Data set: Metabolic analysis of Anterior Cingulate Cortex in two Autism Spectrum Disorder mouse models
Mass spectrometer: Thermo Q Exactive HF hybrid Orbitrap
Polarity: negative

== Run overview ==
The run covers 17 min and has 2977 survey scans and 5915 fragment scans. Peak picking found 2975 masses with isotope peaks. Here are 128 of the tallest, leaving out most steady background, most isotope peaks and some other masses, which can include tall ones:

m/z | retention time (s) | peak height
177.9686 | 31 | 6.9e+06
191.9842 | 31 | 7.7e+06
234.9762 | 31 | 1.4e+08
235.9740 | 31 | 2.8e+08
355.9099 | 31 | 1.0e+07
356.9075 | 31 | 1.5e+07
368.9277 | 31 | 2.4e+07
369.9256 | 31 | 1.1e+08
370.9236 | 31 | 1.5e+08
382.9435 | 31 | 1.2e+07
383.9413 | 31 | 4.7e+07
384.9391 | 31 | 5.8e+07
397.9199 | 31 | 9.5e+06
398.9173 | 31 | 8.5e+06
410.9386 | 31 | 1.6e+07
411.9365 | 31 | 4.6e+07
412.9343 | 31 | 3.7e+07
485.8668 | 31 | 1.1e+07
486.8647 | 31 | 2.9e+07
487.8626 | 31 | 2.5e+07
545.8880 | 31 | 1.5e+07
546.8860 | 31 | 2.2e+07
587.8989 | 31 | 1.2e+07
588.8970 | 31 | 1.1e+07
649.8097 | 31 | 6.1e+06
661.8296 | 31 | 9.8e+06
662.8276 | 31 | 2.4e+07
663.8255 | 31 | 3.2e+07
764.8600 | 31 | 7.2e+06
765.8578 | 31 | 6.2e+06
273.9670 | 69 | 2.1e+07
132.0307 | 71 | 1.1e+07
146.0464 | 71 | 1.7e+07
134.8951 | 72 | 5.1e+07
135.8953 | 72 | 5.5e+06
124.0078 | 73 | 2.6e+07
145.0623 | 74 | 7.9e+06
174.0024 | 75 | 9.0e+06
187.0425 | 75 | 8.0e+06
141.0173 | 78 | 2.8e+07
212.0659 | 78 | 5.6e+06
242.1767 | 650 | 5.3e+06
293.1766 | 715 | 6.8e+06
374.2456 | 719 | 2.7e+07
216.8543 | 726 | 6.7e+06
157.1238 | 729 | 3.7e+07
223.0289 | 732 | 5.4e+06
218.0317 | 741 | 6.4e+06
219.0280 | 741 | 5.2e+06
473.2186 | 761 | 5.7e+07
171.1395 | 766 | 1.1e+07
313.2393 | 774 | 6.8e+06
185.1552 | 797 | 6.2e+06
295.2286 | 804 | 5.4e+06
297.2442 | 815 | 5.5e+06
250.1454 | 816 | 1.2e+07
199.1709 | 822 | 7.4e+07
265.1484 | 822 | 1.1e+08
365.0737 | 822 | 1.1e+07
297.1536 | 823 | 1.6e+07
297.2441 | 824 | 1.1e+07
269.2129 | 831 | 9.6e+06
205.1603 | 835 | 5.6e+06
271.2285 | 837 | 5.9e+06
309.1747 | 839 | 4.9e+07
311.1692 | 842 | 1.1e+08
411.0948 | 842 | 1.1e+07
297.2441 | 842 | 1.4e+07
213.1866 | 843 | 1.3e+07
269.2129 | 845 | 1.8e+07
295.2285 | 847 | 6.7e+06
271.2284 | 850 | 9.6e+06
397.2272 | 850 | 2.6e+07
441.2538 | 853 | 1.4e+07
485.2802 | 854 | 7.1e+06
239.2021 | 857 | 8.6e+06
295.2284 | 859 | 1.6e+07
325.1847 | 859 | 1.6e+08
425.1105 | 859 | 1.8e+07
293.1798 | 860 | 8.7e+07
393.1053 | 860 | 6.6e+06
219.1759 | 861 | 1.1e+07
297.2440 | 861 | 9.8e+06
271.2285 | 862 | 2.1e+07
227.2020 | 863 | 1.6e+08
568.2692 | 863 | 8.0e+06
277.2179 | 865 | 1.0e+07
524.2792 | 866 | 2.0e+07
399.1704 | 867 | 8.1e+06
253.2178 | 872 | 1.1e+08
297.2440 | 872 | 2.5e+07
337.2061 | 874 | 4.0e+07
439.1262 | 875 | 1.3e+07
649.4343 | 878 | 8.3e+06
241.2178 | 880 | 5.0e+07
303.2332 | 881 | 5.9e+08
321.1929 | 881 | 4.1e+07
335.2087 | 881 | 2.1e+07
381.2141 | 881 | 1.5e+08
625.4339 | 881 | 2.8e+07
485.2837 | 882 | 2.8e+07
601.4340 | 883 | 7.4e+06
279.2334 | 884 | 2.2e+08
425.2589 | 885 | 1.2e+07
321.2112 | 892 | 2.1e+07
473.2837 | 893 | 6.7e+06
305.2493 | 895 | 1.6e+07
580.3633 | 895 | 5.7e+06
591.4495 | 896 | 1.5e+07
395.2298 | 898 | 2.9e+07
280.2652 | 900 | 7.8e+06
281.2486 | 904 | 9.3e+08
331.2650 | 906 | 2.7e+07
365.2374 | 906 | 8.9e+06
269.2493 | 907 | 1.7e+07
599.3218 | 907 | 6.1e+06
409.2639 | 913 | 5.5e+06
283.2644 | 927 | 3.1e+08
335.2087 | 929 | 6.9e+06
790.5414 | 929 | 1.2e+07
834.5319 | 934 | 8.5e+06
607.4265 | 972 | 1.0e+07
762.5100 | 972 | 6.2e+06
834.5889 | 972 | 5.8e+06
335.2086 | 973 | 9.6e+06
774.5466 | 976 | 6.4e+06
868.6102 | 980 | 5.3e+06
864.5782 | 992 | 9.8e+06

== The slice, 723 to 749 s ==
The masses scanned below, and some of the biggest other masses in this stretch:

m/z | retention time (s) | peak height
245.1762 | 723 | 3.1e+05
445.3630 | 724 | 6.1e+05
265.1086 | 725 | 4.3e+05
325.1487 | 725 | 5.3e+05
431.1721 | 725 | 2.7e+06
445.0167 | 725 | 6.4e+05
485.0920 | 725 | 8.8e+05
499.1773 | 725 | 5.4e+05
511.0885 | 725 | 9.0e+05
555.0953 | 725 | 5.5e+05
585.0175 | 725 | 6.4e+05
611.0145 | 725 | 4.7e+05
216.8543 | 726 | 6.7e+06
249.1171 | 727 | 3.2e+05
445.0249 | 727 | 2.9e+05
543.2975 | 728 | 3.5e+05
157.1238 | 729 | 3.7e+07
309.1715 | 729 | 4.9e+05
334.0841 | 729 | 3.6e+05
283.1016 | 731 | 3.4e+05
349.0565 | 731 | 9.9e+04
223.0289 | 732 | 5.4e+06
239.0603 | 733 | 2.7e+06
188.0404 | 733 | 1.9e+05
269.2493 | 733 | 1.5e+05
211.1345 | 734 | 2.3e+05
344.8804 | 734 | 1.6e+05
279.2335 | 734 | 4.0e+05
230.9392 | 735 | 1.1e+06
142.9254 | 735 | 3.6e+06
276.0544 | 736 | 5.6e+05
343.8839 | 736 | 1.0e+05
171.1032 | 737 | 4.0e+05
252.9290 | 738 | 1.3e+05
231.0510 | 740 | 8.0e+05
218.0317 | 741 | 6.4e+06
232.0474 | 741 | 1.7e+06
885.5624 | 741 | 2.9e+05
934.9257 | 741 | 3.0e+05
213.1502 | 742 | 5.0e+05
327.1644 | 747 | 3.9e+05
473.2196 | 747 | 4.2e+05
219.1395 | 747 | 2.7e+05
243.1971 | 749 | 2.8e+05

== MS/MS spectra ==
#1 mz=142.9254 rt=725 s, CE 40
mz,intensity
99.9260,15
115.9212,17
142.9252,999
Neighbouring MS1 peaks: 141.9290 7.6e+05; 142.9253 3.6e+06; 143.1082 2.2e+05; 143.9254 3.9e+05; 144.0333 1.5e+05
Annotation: Ion formula probably C3BrN2-.

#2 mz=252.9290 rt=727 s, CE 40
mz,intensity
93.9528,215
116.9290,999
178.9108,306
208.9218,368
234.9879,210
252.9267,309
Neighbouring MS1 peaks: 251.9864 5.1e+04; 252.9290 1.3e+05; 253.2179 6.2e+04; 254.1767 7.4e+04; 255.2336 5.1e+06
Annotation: Likely inorganic or metal-containing ion. Estimated probability 0.80. The spectrum may be mixed.

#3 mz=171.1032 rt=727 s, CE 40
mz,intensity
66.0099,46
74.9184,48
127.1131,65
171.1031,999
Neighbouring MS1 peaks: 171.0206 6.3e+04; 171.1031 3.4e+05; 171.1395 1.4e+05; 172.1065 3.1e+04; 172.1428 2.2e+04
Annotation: Ion formula C9H15O3-; adduct and structure open.

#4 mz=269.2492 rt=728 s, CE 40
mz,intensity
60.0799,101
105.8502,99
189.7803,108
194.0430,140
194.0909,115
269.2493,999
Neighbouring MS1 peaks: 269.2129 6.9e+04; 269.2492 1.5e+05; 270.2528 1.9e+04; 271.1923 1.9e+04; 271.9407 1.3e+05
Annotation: Ion formula probably C17H33O2-.

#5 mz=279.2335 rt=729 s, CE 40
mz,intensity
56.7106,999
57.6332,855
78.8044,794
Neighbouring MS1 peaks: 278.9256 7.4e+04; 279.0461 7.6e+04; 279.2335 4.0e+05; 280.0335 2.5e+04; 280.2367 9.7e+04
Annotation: Ion formula C18H31O2-; adduct and structure open. A better scan would help confirm this. Some main peaks are unassigned, so the spectrum may be mixed.

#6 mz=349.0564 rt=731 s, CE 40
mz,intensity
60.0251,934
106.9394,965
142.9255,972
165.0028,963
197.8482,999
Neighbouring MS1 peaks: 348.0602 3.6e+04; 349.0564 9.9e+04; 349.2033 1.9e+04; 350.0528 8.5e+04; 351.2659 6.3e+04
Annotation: Likely inorganic or metal-containing ion. Estimated probability 0.65.

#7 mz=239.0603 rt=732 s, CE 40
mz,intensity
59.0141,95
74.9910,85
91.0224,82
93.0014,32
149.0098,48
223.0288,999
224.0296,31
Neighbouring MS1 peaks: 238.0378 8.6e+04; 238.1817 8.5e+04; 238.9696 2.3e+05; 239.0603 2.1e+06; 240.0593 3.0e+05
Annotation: Formula candidates: C8H15O6S- 0.88. The first would be C8H16O6S as [M-H]-. Assuming C8H15O6S-: fragments: 223.0288 C7H11O6S-, 149.0098 C4H5O6-, 91.0224 C3H7OS-, 74.9910 C2H3OS-, 59.0141 C2H3O2-.

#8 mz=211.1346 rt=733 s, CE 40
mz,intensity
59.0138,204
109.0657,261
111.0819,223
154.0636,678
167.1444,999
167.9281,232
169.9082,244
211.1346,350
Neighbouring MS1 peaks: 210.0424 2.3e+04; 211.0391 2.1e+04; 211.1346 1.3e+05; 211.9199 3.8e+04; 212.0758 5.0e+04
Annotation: C12H19O3-; most likely C12H20O3 as [M-H]-. No structure assigned. Estimated probability 0.99.
Chance of each structure for C12H20O3 [M-H]-:
  3,3-dibutyloxolane-2,5-dione, CCCCC1(CCCC)CC(=O)OC1=O (0.09)
  3,4-ditert-butyloxolane-2,5-dione, CC(C)(C)C1C(=O)OC(=O)C1C(C)(C)C (0.06)
  3,3-bis(2-methylpropyl)oxolane-2,5-dione, CC(C)CC1(CC(C)C)CC(=O)OC1=O (0.05)
  not listed (0.80)
Peak formulas, by exact mass:
  211.1346 = C12H19O3- precursor
  167.1444 = C11H19O- loss of CO2
  154.0636 = C8H10O3-•
  111.0819 = C7H11O-
  109.0657 = C7H9O-
  59.0138 = C2H3O2-

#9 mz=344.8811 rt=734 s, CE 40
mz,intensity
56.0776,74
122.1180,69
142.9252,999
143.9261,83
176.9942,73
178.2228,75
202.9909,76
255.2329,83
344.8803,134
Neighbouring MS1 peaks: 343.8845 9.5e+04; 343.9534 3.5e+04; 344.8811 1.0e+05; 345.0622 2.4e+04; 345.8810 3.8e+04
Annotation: Likely inorganic or metal-containing ion. A better scan would help confirm this. Estimated probability 0.78.

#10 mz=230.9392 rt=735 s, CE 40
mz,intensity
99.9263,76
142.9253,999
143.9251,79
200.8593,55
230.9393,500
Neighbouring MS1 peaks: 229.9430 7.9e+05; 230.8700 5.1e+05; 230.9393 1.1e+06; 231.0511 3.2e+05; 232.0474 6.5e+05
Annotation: Likely inorganic or metal-containing ion. Estimated probability 0.80.

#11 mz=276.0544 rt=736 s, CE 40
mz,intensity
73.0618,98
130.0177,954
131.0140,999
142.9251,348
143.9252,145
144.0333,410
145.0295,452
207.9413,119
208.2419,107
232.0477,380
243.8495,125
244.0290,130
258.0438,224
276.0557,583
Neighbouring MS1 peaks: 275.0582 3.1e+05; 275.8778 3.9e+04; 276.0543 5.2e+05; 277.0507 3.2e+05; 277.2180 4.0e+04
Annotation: Precursor loses H2O to 258.0438, CH4O to 244.0290.

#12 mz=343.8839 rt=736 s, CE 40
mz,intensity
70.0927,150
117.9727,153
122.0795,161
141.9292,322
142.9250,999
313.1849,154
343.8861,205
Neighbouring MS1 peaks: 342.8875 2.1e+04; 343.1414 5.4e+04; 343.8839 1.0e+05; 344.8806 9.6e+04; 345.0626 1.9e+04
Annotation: Likely inorganic or metal-containing ion. Estimated probability 0.65.

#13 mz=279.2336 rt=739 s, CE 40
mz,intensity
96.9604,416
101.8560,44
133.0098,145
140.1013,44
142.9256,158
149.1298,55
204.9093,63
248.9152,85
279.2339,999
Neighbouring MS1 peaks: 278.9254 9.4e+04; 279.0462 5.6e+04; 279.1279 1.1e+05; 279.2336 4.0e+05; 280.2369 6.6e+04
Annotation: Ion formula C18H31O2-; adduct and structure open.

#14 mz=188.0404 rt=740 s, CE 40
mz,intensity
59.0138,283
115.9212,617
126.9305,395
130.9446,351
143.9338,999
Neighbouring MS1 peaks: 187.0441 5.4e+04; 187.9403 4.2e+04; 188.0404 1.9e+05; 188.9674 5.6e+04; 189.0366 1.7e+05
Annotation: Likely inorganic or metal-containing ion. Estimated probability 0.80.

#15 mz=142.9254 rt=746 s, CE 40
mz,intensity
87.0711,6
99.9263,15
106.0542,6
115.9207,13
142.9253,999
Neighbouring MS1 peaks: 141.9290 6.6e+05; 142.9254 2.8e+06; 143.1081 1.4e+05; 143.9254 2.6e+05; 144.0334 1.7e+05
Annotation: Likely inorganic or metal-containing ion. Estimated probability 0.65.

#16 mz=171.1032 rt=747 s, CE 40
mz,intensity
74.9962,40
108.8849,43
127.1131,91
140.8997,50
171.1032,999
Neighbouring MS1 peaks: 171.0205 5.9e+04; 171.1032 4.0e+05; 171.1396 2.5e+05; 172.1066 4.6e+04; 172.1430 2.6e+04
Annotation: Ion formula C9H15O3-; adduct and structure open.

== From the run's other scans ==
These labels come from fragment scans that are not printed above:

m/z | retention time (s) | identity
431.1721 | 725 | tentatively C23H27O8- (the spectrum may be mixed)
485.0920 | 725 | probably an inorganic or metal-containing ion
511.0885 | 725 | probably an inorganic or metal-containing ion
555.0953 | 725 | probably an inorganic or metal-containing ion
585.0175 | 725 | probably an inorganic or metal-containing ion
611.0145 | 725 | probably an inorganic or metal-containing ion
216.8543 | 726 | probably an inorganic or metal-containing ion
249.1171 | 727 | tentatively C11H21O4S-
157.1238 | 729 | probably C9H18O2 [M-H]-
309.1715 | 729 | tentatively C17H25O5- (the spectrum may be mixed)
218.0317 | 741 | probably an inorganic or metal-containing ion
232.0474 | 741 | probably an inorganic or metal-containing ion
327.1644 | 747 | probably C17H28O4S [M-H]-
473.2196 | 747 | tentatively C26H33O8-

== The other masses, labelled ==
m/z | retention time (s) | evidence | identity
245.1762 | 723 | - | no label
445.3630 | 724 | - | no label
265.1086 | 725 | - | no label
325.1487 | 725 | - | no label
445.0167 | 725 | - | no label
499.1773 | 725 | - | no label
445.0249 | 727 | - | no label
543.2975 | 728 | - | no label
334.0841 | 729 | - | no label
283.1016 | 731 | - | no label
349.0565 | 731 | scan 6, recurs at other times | probably an inorganic or metal-containing ion (perhaps background, or a peak's tail)
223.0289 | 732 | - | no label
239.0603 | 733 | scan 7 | no label
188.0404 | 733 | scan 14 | probably an inorganic or metal-containing ion
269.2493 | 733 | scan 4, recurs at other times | tentatively C17H33O2- (perhaps background, or a peak's tail)
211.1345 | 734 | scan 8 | probably C12H20O3 [M-H]-
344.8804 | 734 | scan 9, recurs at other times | probably an inorganic or metal-containing ion (perhaps background, or a peak's tail)
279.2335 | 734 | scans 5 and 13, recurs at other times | probably C18H31O2- (the spectrum may be mixed) (perhaps background, or a peak's tail)
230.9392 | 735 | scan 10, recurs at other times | probably an inorganic or metal-containing ion (perhaps background, or a peak's tail)
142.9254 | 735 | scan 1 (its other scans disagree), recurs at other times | tentatively C3BrN2- (perhaps background, or a peak's tail)
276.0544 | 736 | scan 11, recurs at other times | no label (perhaps background, or a peak's tail)
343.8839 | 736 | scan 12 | probably an inorganic or metal-containing ion
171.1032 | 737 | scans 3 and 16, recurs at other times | probably C9H15O3- (perhaps background, or a peak's tail)
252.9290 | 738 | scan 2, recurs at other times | probably an inorganic or metal-containing ion (perhaps background, or a peak's tail)
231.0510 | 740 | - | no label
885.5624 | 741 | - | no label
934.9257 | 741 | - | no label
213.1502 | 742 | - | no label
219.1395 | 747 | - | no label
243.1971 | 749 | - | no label